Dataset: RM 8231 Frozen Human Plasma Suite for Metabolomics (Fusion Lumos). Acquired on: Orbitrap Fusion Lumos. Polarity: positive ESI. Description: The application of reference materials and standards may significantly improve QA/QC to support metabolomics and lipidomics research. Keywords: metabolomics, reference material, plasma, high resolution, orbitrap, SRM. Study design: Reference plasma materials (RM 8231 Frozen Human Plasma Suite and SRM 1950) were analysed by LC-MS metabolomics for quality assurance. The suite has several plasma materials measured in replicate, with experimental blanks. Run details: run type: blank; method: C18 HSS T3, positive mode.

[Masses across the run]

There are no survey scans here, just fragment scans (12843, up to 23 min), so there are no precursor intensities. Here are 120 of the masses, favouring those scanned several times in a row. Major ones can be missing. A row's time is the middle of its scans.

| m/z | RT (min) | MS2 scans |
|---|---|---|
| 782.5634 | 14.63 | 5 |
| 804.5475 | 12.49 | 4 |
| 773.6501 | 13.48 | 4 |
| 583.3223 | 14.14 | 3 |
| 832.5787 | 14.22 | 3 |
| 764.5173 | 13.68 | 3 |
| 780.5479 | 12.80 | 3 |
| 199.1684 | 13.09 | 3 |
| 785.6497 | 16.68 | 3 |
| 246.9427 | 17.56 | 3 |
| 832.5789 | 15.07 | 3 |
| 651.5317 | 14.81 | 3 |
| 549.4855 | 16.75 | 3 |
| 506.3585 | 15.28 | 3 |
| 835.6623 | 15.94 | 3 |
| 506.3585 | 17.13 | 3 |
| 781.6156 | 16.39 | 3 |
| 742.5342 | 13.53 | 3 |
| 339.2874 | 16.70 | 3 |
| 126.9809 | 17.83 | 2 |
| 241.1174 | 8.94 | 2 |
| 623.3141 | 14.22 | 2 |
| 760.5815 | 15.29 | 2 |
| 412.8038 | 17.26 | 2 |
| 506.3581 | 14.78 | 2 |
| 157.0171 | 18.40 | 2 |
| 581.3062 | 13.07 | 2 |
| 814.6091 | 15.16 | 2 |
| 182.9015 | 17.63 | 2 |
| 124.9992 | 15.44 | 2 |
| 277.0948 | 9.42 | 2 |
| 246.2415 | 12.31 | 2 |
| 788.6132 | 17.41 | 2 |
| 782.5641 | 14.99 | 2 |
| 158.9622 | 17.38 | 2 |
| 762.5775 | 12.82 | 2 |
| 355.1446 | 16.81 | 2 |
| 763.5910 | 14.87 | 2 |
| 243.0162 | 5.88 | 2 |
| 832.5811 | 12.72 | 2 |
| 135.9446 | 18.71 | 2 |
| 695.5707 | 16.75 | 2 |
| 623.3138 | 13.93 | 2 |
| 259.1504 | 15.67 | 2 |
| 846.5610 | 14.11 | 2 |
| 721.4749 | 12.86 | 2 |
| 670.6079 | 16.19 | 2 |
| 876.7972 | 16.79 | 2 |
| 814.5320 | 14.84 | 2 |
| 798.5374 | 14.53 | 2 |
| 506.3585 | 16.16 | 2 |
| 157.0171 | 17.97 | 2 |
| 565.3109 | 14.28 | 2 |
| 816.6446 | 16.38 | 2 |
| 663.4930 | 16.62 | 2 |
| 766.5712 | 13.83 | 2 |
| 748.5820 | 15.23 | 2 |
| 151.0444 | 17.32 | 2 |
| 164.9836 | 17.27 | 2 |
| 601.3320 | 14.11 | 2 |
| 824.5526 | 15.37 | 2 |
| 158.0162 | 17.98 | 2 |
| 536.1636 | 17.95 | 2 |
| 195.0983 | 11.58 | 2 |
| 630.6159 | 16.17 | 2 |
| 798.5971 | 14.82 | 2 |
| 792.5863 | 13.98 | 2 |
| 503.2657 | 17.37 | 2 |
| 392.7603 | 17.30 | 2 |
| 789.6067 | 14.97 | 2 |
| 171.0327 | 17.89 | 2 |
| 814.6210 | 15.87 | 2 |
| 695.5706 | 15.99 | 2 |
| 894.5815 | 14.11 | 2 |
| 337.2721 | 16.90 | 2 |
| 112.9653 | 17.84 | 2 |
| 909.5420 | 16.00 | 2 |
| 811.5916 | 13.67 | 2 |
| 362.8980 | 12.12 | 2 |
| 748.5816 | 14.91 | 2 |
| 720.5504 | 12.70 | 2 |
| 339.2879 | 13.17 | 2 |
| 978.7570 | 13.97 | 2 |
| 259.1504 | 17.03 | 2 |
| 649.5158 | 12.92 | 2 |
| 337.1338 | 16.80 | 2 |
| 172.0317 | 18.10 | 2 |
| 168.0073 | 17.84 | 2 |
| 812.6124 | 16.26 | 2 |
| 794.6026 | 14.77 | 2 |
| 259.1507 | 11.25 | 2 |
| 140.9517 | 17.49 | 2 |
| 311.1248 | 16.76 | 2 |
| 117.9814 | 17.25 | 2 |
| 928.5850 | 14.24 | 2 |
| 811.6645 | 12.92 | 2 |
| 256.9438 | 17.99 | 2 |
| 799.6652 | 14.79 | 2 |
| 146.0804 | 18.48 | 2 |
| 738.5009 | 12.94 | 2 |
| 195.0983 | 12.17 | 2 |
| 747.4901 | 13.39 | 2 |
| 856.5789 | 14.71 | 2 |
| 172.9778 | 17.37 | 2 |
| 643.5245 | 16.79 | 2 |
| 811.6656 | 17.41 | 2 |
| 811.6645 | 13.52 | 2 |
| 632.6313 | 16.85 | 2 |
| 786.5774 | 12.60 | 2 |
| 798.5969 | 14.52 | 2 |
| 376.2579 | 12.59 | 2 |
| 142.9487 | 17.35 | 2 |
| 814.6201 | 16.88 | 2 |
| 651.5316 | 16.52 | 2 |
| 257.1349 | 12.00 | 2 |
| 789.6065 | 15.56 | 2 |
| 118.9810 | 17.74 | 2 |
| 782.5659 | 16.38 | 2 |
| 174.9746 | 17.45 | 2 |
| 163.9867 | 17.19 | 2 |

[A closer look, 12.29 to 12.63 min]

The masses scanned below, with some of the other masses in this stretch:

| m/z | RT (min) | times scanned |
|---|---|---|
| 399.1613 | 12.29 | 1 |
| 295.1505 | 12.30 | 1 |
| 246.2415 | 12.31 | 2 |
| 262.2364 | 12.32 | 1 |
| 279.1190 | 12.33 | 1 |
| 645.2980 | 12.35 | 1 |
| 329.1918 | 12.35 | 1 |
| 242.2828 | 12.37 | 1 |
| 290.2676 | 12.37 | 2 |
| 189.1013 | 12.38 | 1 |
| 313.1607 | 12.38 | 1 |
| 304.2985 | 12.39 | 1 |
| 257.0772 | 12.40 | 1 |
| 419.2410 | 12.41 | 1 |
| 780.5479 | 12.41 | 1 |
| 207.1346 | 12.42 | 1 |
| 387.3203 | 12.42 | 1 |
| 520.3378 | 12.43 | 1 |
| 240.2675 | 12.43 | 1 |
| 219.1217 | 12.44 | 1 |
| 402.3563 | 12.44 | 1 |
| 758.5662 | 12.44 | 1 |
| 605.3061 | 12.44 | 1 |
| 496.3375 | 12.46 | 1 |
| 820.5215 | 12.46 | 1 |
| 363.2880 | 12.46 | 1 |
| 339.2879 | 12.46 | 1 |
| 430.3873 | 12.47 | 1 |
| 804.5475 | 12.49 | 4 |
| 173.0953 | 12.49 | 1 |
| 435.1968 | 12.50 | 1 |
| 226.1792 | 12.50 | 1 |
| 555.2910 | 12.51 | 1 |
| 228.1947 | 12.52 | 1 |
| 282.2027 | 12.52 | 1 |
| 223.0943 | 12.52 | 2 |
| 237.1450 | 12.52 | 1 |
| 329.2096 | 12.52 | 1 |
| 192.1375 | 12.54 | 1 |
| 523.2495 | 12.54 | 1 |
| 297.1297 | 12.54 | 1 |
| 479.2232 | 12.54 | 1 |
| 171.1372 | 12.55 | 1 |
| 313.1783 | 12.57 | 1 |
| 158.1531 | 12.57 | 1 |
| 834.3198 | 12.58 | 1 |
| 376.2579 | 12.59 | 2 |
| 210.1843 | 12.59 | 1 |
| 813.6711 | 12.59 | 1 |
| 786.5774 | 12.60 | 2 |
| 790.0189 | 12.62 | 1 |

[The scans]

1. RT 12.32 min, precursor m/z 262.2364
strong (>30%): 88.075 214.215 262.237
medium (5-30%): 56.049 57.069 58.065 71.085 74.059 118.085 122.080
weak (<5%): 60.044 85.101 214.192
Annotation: Composition C14H32NO3+; not identified further. Confidence 0.98.
Annotated peaks:
  m/z 262.237 C14H32NO3+ (precursor)
  m/z 214.215 C13H28NO+ (CH4O2 lost)
  m/z 122.080 C4H12NO3+ (C10H20 lost)
  m/z 118.085 C5H12NO2+ (C9H20O lost)
  m/z 88.075 C4H10NO+ (C10H22O2 lost)
  m/z 85.101 C6H13+ (C8H19NO3 lost)
  m/z 74.059 C3H8NO+ (C11H24O2 lost)
  m/z 71.085 C5H11+ (C9H21NO3 lost)
  m/z 60.044 C2H6NO+
  m/z 58.065 C3H8N+
  m/z 57.069 C4H9+
  m/z 56.049 C3H6N+

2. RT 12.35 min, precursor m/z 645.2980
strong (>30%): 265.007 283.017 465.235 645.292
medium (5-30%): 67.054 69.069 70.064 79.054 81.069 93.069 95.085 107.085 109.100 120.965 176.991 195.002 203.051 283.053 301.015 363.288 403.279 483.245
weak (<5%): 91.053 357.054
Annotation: Neutral losses: C6H12O6 to 465.235. Fragments with one fitting formula: 109.100 C8H13+, 107.085 C8H11+, 95.085 C7H11+, 93.069 C7H9+, 81.069 C6H9+, 79.054 C6H7+, 70.064 C4H8N+, 69.069 C5H9+, 67.054 C5H7+. No formula scored well. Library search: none.

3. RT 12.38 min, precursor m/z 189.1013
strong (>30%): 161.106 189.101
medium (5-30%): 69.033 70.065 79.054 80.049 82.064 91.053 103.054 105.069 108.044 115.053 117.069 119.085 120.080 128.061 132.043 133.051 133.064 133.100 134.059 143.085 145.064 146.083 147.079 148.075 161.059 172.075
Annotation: Best ion formula, uncertain: C11H13N2O+. Confidence 0.89.
Annotated peaks:
  m/z 189.101 C11H13N2O+ (precursor)
  m/z 172.075 C11H10NO+ (NH3 lost)
  m/z 161.106 C10H13N2+ (CO lost)
  m/z 148.075 C9H10NO+ (C2H3N lost)
  m/z 147.079 C10H11O+ (CH2N2 lost)
  m/z 146.083 C9H10N2+•
  m/z 145.064 C10H9O+ (CH4N2 lost)
  m/z 134.059 C8H8NO+ (C3H5N lost)
  m/z 133.100 C10H13+ (CN2O lost)
  m/z 133.064 C9H9O+ (C2H4N2 lost)
  m/z 133.051 C8H7NO+•
  m/z 132.043 C8H6NO+ (C3H7N lost)
  m/z 128.061 C10H8+•
  m/z 120.080 C8H10N+ (C3H3NO lost)
  m/z 119.085 C9H11+ (C2H2N2O lost)
  m/z 117.069 C9H9+ (C2H4N2O lost)
  m/z 115.053 C9H7+ (C2H6N2O lost)
  m/z 108.044 C6H6NO+ (C5H7N lost)
  m/z 105.069 C8H9+ (C3H4N2O lost)
  m/z 103.054 C8H7+ (C3H6N2O lost)
  m/z 91.053 C7H7+ (C4H6N2O lost)
  m/z 82.064 C5H8N+ (C6H5NO lost)
  m/z 80.049 C5H6N+ (C6H7NO lost)
  m/z 79.054 C6H7+ (C5H6N2O lost)
  m/z 70.065 C4H8N+ (C7H5NO lost)
  m/z 69.033 C4H5O+ (C7H8N2 lost)

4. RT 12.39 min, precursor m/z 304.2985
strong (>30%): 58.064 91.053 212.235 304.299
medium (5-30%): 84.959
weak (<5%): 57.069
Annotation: Composition C21H38N+; not identified further. Confidence 1.00.
Annotated peaks:
  m/z 304.299 C21H38N+ (precursor)
  m/z 212.235 C14H30N+ (C7H8 lost)
  m/z 91.053 C7H7+
  m/z 58.064 C3H8N+
  m/z 57.069 C4H9+

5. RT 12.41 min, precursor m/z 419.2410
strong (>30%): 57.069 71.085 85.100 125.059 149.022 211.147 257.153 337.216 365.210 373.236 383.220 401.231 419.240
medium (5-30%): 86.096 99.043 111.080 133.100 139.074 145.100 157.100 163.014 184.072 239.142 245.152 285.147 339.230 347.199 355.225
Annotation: Precursor ion composition C24H35O6+; no structure assigned.
Annotated peaks:
  m/z 419.240 C24H35O6+ (precursor)
  m/z 401.231 C24H33O5+ (H2O lost)
  m/z 383.220 C24H31O4+ (2 H2O lost)
  m/z 373.236 C23H33O4+ (CH2O2 lost)
  m/z 365.210 C24H29O3+ (3 H2O lost)
  m/z 355.225 C23H31O3+ (CH2O2 + H2O lost)
  m/z 347.199 C24H27O2+
  m/z 339.230 C23H31O2+ (CH4O4 lost)
  m/z 285.147 C18H21O3+ (C6H14O3 lost)
  m/z 257.153 C17H21O2+ (C7H14O4 lost)
  m/z 245.152 C16H21O2+ (C8H14O4 lost)
  m/z 239.142 C17H19O+ (C7H16O5 lost)
  m/z 211.147 C16H19+
  m/z 157.100 C12H13+
  m/z 149.022 C8H5O3+
  m/z 145.100 C11H13+
  m/z 139.074 C8H11O2+
  m/z 133.100 C10H13+
  m/z 125.059 C7H9O2+
  m/z 111.080 C7H11O+
  m/z 99.043 C5H7O2+
  m/z 85.100 C6H13+
  m/z 71.085 C5H11+
  m/z 57.069 C4H9+

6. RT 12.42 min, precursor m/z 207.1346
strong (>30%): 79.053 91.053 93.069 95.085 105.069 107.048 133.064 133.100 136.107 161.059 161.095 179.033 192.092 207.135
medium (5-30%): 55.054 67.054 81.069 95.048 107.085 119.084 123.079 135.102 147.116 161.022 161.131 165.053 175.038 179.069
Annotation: Composition C13H19O2+; not identified further. Confidence 0.92.
Annotated peaks:
  m/z 207.135 C13H19O2+ (precursor)
  m/z 161.131 C12H17+ (CH2O2 lost)
  m/z 161.095 C11H13O+ (C2H6O lost)
  m/z 147.116 C11H15+ (C2H4O2 lost)
  m/z 133.100 C10H13+ (C3H6O2 lost)
  m/z 133.064 C9H9O+ (C4H10O lost)
  m/z 123.079 C8H11O+ (C5H8O lost)
  m/z 119.084 C9H11+ (C4H8O2 lost)
  m/z 107.085 C8H11+ (C5H8O2 lost)
  m/z 107.048 C7H7O+ (C6H12O lost)
  m/z 105.069 C8H9+ (C5H10O2 lost)
  m/z 95.085 C7H11+ (C6H8O2 lost)
  m/z 95.048 C6H7O+ (C7H12O lost)
  m/z 93.069 C7H9+ (C6H10O2 lost)
  m/z 91.053 C7H7+ (C6H12O2 lost)
  m/z 81.069 C6H9+ (C7H10O2 lost)
  m/z 79.053 C6H7+ (C7H12O2 lost)
  m/z 67.054 C5H7+ (C8H12O2 lost)
  m/z 55.054 C4H7+ (C9H12O2 lost)

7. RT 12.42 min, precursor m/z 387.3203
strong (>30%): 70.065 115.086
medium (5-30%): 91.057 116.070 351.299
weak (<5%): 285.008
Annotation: Formula C21H42N2O4, ion [M+H]+. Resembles 3-hydroxyhexadecanoyl ornithine (C(CCCCC)CCCCCCCC(O)CC(=O)NC(CCCN)C(=O)O) but not peak for peak; possibly an isomer. The spectrum does not place double bonds or branches.
Annotated peaks:
  m/z 351.299 C21H39N2O2+ (2 H2O lost)
  m/z 116.070 C5H10NO2+
  m/z 115.086 C5H11N2O+
  m/z 70.065 C4H8N+

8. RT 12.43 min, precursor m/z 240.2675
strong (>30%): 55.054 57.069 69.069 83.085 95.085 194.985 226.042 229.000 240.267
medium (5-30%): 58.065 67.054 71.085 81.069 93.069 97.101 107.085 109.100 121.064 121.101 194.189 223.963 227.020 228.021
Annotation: Best ion formula, uncertain: C16H34N+. Confidence 0.79.
Annotated peaks:
  m/z 240.267 C16H34N+ (precursor)
  m/z 109.100 C8H13+
  m/z 97.101 C7H13+ (C9H21N lost)
  m/z 95.085 C7H11+
  m/z 83.085 C6H11+ (C10H23N lost)
  m/z 81.069 C6H9+
  m/z 71.085 C5H11+ (C11H23N lost)
  m/z 69.069 C5H9+ (C11H25N lost)
  m/z 67.054 C5H7+
  m/z 58.065 C3H8N+ (C13H26 lost)
  m/z 57.069 C4H9+ (C12H25N lost)
  m/z 55.054 C4H7+ (C12H27N lost)
Chance of each structure for C16H33N [M+H]+:
  hexadec-9-en-1-amine, CCCCCCC=CCCCCCCCCN: 0.16
  hexadec-7-en-1-amine, CCCCCCCCC=CCCCCCCN: 0.12
  haliclorensin C, CC1CCCCCCCCCCCCCNC1: 0.06
  not listed: 0.66

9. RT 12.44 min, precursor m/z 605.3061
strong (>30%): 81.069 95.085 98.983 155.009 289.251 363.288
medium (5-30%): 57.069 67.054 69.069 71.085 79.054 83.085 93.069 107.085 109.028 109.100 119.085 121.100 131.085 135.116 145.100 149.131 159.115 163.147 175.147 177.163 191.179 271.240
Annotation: Best ion formula, uncertain: C29H50O11P+. Confidence 0.71.
Annotated peaks:
  m/z 363.288 C23H39O3+
  m/z 289.251 C20H33O+
  m/z 271.240 C20H31+
  m/z 191.179 C14H23+
  m/z 177.163 C13H21+
  m/z 175.147 C13H19+
  m/z 163.147 C12H19+
  m/z 159.115 C12H15+
  m/z 155.009 C3H8O5P+
  m/z 149.131 C11H17+
  m/z 145.100 C11H13+
  m/z 135.116 C10H15+
  m/z 131.085 C10H11+
  m/z 121.100 C9H13+
  m/z 119.085 C9H11+
  m/z 109.100 C8H13+
  m/z 109.028 C6H5O2+
  m/z 107.085 C8H11+
  m/z 98.983 H4O4P+
  m/z 95.085 C7H11+
  m/z 93.069 C7H9+
  m/z 83.085 C6H11+
  m/z 81.069 C6H9+
  m/z 79.054 C6H7+
  m/z 71.085 C5H11+
  m/z 69.069 C5H9+
  m/z 67.054 C5H7+
  m/z 57.069 C4H9+

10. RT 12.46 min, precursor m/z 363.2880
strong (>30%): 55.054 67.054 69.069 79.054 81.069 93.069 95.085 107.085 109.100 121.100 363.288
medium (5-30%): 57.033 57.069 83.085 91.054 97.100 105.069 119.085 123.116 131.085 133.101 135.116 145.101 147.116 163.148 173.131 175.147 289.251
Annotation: Composition C23H39O3+; not identified further. Confidence 1.00.
Annotated peaks:
  m/z 363.288 C23H39O3+ (precursor)
  m/z 289.251 C20H33O+ (C3H6O2 lost)
  m/z 175.147 C13H19+ (C10H20O3 lost)
  m/z 173.131 C13H17+ (C10H22O3 lost)
  m/z 147.116 C11H15+
  m/z 145.101 C11H13+
  m/z 135.116 C10H15+
  m/z 133.101 C10H13+
  m/z 131.085 C10H11+
  m/z 123.116 C9H15+
  m/z 121.100 C9H13+
  m/z 119.085 C9H11+
  m/z 109.100 C8H13+
  m/z 107.085 C8H11+
  m/z 105.069 C8H9+
  m/z 97.100 C7H13+
  m/z 95.085 C7H11+
  m/z 93.069 C7H9+
  m/z 91.054 C7H7+
  m/z 83.085 C6H11+
  m/z 81.069 C6H9+
  m/z 79.054 C6H7+
  m/z 69.069 C5H9+
  m/z 67.054 C5H7+
  m/z 57.069 C4H9+
  m/z 57.033 C3H5O+
  m/z 55.054 C4H7+

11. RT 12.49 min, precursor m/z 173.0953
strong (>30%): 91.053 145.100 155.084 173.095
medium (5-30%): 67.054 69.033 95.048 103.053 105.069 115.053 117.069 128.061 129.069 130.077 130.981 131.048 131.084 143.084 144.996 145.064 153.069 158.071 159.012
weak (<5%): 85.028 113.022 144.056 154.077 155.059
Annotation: Composition C12H13O+; not identified further. Confidence 1.00.
Annotated peaks:
  m/z 173.095 C12H13O+ (precursor)
  m/z 158.071 C11H10O+•
  m/z 155.084 C12H11+ (H2O lost)
  m/z 154.077 C12H10+•
  m/z 145.100 C11H13+ (CO lost)
  m/z 145.064 C10H9O+ (C2H4 lost)
  m/z 144.056 C10H8O+•
  m/z 143.084 C11H11+ (CH2O lost)
  m/z 131.084 C10H11+ (C2H2O lost)
  m/z 131.048 C9H7O+ (C3H6 lost)
  m/z 130.077 C10H10+•
  m/z 129.069 C10H9+ (C2H4O lost)
  m/z 128.061 C10H8+•
  m/z 117.069 C9H9+ (C3H4O lost)
  m/z 115.053 C9H7+ (C3H6O lost)
  m/z 105.069 C8H9+ (C4H4O lost)
  m/z 103.053 C8H7+ (C4H6O lost)
  m/z 95.048 C6H7O+ (C6H6 lost)
  m/z 91.053 C7H7+ (C5H6O lost)
  m/z 69.033 C4H5O+ (C8H8 lost)
  m/z 67.054 C5H7+ (C7H6O lost)

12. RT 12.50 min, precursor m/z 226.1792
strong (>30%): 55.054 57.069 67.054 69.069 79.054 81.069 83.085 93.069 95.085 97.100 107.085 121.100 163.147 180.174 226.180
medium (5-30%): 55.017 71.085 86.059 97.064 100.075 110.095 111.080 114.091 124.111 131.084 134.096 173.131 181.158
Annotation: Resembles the [M+H-H2O]+ spectrum of FA 13:1;O2 (m/z 227.1642); the precursor differs by +HN -O. (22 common, 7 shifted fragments) Ion formula C13H24NO2+. Probably O replaced by NH (such as acid to amide); the site is not known. The formula is firmer than the structure.
Annotated peaks:
  m/z 226.180 C13H24NO2+ (precursor)
  m/z 181.158 C12H21O+ (CH3NO lost)
  m/z 180.174 C12H22N+ (CH2O2 lost)
  m/z 163.147 C12H19+ (CH5NO2 lost)
  m/z 124.111 C8H14N+ (C5H10O2 lost)
  m/z 121.100 C9H13+ (C4H11NO2 lost)
  m/z 114.091 C6H12NO+ (C7H12O lost)
  m/z 111.080 C7H11O+ (C6H13NO lost)
  m/z 110.095 C7H12N+ (C6H12O2 lost)
  m/z 107.085 C8H11+ (C5H13NO2 lost)
  m/z 100.075 C5H10NO+ (C8H14O lost)
  m/z 97.100 C7H13+ (C6H11NO2 lost)
  m/z 97.064 C6H9O+ (C7H15NO lost)
  m/z 95.085 C7H11+ (C6H13NO2 lost)
  m/z 93.069 C7H9+ (C6H15NO2 lost)
  m/z 83.085 C6H11+ (C7H13NO2 lost)
  m/z 81.069 C6H9+ (C7H15NO2 lost)
  m/z 79.054 C6H7+ (C7H17NO2 lost)
  m/z 71.085 C5H11+ (C8H13NO2 lost)
  m/z 69.069 C5H9+ (C8H15NO2 lost)
  m/z 67.054 C5H7+ (C8H17NO2 lost)
  m/z 57.069 C4H9+ (C9H15NO2 lost)
  m/z 55.054 C4H7+ (C9H17NO2 lost)
  m/z 55.017 C3H3O+ (C10H21NO lost)

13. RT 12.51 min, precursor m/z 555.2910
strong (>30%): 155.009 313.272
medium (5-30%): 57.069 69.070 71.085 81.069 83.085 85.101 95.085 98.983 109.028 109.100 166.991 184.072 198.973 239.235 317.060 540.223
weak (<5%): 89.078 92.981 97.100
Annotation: Likely the lipid LPI 16:0 (C25H49O12P, [M+H-H2O]+). Confidence 0.89.
Annotated peaks:
  m/z 317.060 C9H18O10P+
  m/z 313.272 C19H37O3+
  m/z 239.235 C16H31O+
  m/z 155.009 C3H8O5P+
  m/z 109.100 C8H13+
  m/z 109.028 C6H5O2+
  m/z 98.983 H4O4P+
  m/z 97.100 C7H13+
  m/z 95.085 C7H11+
  m/z 85.101 C6H13+
  m/z 83.085 C6H11+
  m/z 81.069 C6H9+
  m/z 71.085 C5H11+
  m/z 69.070 C5H9+
  m/z 57.069 C4H9+

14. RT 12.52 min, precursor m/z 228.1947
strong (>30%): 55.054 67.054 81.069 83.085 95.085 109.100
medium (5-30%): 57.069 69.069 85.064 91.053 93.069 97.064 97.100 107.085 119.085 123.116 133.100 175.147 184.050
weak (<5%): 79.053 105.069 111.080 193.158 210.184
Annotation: Composition C13H26NO2+; not identified further. Confidence 1.00.
Annotated peaks:
  m/z 210.184 C13H24NO+ (H2O lost)
  m/z 175.147 C13H19+ (2 H2O + NH3 lost)
  m/z 133.100 C10H13+
  m/z 123.116 C9H15+ (C4H11NO2 lost)
  m/z 119.085 C9H11+
  m/z 111.080 C7H11O+ (C6H15NO lost)
  m/z 109.100 C8H13+ (C5H13NO2 lost)
  m/z 107.085 C8H11+
  m/z 105.069 C8H9+
  m/z 97.100 C7H13+ (C6H13NO2 lost)
  m/z 97.064 C6H9O+ (C7H17NO lost)
  m/z 95.085 C7H11+ (C6H15NO2 lost)
  m/z 93.069 C7H9+
  m/z 91.053 C7H7+
  m/z 85.064 C5H9O+ (C8H17NO lost)
  m/z 83.085 C6H11+ (C7H15NO2 lost)
  m/z 81.069 C6H9+ (C7H17NO2 lost)
  m/z 79.053 C6H7+
  m/z 69.069 C5H9+ (C8H17NO2 lost)
  m/z 67.054 C5H7+ (C8H19NO2 lost)
  m/z 57.069 C4H9+ (C9H17NO2 lost)
  m/z 55.054 C4H7+ (C9H19NO2 lost)

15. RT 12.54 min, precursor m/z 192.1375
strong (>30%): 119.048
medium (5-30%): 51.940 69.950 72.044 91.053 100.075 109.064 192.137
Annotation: Composition C12H18NO+; not identified further. Confidence 1.00.
Annotated peaks:
  m/z 192.137 C12H18NO+ (precursor)
  m/z 119.048 C8H7O+ (C4H11N lost)
  m/z 109.064 C7H9O+ (C5H9N lost)
  m/z 100.075 C5H10NO+ (C7H8 lost)
  m/z 91.053 C7H7+ (C5H11NO lost)
  m/z 72.044 C3H6NO+ (C9H12 lost)

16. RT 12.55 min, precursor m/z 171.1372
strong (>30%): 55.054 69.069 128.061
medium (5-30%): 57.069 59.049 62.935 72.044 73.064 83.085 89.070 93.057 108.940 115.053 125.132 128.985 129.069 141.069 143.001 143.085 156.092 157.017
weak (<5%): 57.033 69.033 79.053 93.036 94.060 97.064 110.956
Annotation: C10H19O2+; most likely C10H18O2 as [M+H]+. No structure assigned. Confidence 0.78.
Annotated peaks:
  m/z 125.132 C9H17+ (CH2O2 lost)
  m/z 97.064 C6H9O+ (C4H10O lost)
  m/z 83.085 C6H11+ (C4H8O2 lost)
  m/z 79.053 C6H7+
  m/z 73.064 C4H9O+ (C6H10O lost)
  m/z 69.069 C5H9+ (C5H10O2 lost)
  m/z 69.033 C4H5O+ (C6H14O lost)
  m/z 59.049 C3H7O+ (C7H12O lost)
  m/z 57.069 C4H9+ (C6H10O2 lost)
  m/z 57.033 C3H5O+ (C7H14O lost)
  m/z 55.054 C4H7+ (C6H12O2 lost)

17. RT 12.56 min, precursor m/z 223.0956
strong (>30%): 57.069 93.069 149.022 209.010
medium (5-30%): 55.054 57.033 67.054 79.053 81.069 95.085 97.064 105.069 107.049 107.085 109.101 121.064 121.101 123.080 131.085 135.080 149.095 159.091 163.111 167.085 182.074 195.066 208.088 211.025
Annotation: C12H15O4+; most likely C12H14O4 as [M+H]+. No structure assigned. Confidence 0.95.
Annotated peaks:
  m/z 149.095 C10H13O+ (C2H2O3 lost)
  m/z 149.022 C8H5O3+ (C4H10O lost)
  m/z 135.080 C9H11O+ (C3H4O3 lost)
  m/z 131.085 C10H11+ (C2H4O4 lost)
  m/z 123.080 C8H11O+ (C4H4O3 lost)
  m/z 121.101 C9H13+ (C3H2O4 lost)
  m/z 121.064 C8H9O+ (C4H6O3 lost)
  m/z 109.101 C8H13+ (C4H2O4 lost)
  m/z 107.085 C8H11+ (C4H4O4 lost)
  m/z 107.049 C7H7O+ (C5H8O3 lost)
  m/z 105.069 C8H9+ (C4H6O4 lost)
  m/z 97.064 C6H9O+ (C6H6O3 lost)
  m/z 95.085 C7H11+ (C5H4O4 lost)
  m/z 93.069 C7H9+ (C5H6O4 lost)
  m/z 81.069 C6H9+ (C6H6O4 lost)
  m/z 79.053 C6H7+ (C6H8O4 lost)
  m/z 67.054 C5H7+ (C7H8O4 lost)
  m/z 57.069 C4H9+ (C8H6O4 lost)
  m/z 57.033 C3H5O+ (C9H10O3 lost)
  m/z 55.054 C4H7+ (C8H8O4 lost)

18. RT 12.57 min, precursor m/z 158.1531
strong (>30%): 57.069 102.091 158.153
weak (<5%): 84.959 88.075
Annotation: C9H20NO+; most likely C9H19NO as [M+H]+. No structure assigned. Confidence 0.95.
Annotated peaks:
  m/z 158.153 C9H20NO+ (precursor)
  m/z 102.091 C5H12NO+ (C4H8 lost)
  m/z 88.075 C4H10NO+ (C5H10 lost)
  m/z 57.069 C4H9+ (C5H11NO lost)

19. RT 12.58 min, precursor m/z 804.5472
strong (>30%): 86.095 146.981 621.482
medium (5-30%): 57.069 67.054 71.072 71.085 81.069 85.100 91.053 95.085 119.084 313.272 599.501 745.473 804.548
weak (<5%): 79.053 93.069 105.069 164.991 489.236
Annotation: C44H80NNaO8P+; most likely C44H80NO8P as [M+Na]+. No structure assigned. Confidence 0.93.
Annotated peaks:
  m/z 804.548 C44H80NNaO8P+ (precursor)
  m/z 745.473 C41H71NaO8P+ (C3H9N lost)
  m/z 599.501 C39H67O4+
  m/z 489.236 C25H39NaO6P+
  m/z 313.272 C19H37O3+
  m/z 164.991 C2H7NaO5P+
  m/z 146.981 C2H5NaO4P+
  m/z 119.084 C9H11+
  m/z 105.069 C8H9+
  m/z 95.085 C7H11+
  m/z 93.069 C7H9+
  m/z 91.053 C7H7+
  m/z 86.095 C5H12N+
  m/z 85.100 C6H13+
  m/z 81.069 C6H9+
  m/z 79.053 C6H7+
  m/z 71.085 C5H11+
  m/z 67.054 C5H7+
  m/z 57.069 C4H9+

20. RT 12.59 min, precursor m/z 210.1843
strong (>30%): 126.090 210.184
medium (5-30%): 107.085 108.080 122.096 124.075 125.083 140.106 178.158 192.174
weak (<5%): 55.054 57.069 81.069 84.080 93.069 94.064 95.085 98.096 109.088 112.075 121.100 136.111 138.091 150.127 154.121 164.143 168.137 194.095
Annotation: Composition C13H24NO+; not identified further. Confidence 0.99.
Annotated peaks:
  m/z 210.184 C13H24NO+ (precursor)
  m/z 192.174 C13H22N+ (H2O lost)
  m/z 178.158 C12H20N+ (CH4O lost)
  m/z 168.137 C10H18NO+ (C3H6 lost)
  m/z 164.143 C11H18N+ (C2H6O lost)
  m/z 154.121 C9H16NO+ (C4H8 lost)
  m/z 150.127 C10H16N+ (C3H8O lost)
  m/z 140.106 C8H14NO+ (C5H10 lost)
  m/z 138.091 C8H12NO+ (C5H12 lost)
  m/z 136.111 C9H14N+ (C4H10O lost)
  m/z 126.090 C7H12NO+ (C6H12 lost)
  m/z 124.075 C7H10NO+ (C6H14 lost)
  m/z 122.096 C8H12N+ (C5H12O lost)
  m/z 121.100 C9H13+ (C4H11NO lost)
  m/z 112.075 C6H10NO+ (C7H14 lost)
  m/z 108.080 C7H10N+ (C6H14O lost)
  m/z 107.085 C8H11+ (C5H13NO lost)
  m/z 98.096 C6H12N+ (C7H12O lost)
  m/z 95.085 C7H11+ (C6H13NO lost)
  m/z 94.064 C6H8N+ (C7H16O lost)
  m/z 93.069 C7H9+ (C6H15NO lost)
  m/z 84.080 C5H10N+ (C8H14O lost)
  m/z 81.069 C6H9+ (C7H15NO lost)
  m/z 57.069 C4H9+ (C9H15NO lost)
  m/z 55.054 C4H7+ (C9H17NO lost)

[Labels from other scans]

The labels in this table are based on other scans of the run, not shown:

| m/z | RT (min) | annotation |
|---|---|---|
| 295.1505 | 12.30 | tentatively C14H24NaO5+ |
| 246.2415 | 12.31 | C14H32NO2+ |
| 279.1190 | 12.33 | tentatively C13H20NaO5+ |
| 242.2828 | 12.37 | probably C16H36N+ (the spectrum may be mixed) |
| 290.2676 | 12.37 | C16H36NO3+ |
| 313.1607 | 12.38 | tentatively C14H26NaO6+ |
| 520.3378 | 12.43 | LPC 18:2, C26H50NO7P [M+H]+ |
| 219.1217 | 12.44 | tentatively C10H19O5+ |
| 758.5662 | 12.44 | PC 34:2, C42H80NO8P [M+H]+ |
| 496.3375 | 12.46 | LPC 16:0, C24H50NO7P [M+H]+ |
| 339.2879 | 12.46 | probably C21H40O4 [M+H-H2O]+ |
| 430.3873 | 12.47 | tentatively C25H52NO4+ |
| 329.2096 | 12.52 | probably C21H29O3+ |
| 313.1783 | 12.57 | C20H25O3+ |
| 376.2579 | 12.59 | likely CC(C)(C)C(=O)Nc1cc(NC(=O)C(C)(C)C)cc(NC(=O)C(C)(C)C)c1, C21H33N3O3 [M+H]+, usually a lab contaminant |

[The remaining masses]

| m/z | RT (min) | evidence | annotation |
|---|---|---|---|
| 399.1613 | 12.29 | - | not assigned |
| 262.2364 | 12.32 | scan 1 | C14H32NO3+ |
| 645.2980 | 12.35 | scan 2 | not assigned |
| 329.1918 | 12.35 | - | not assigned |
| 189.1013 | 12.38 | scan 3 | tentatively C11H13N2O+ |
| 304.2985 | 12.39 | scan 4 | C21H38N+ |
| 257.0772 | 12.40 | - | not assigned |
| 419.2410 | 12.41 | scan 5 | C24H35O6+ |
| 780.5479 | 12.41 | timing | probably [M+Na]+ of the molecule that gives 758.5662 (PC 34:2) |
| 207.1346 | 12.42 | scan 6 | C13H19O2+ |
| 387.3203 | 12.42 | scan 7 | tentatively 3-hydroxyhexadecanoyl ornithine or an isomer, C21H42N2O4 [M+H]+ |
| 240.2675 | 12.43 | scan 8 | tentatively C16H34N+ |
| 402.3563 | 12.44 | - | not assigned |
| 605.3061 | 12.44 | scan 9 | tentatively C29H50O11P+ |
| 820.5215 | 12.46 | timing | probably [M+K]+ of the molecule that gives 804.5475 (C44H80NO8P) |
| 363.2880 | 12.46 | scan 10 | C23H39O3+ |
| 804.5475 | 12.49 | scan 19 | probably C44H80NO8P [M+Na]+ |
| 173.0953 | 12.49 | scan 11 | C12H13O+ |
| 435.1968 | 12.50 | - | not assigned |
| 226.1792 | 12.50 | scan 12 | C13H24NO2+ |
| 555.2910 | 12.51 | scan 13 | likely LPI 16:0, C25H49O12P [M+H-H2O]+ |
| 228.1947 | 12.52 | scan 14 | C13H26NO2+ |
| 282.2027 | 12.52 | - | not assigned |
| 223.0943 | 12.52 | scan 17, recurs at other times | probably C12H14O4 [M+H]+ (perhaps background, or a peak's tail) |
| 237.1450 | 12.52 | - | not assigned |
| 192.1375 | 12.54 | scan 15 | C12H18NO+ |
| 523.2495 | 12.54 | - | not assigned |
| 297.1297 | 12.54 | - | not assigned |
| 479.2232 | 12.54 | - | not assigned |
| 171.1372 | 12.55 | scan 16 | probably C10H18O2 [M+H]+ |
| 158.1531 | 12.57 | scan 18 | probably C9H19NO [M+H]+ |
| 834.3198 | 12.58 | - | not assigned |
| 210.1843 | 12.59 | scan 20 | C13H24NO+ |
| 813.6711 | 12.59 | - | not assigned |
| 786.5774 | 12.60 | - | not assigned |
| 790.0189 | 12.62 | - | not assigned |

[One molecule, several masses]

- At 12.44 min, 2 masses probably come from one molecule, PC 34:2 (C42H80NO8P): 758.5662 [M+H]+ and 780.5479 [M+Na]+.
- At 12.49 min, 2 masses probably come from one molecule, C44H80NO8P: 804.5475 [M+Na]+ and 820.5215 [M+K]+.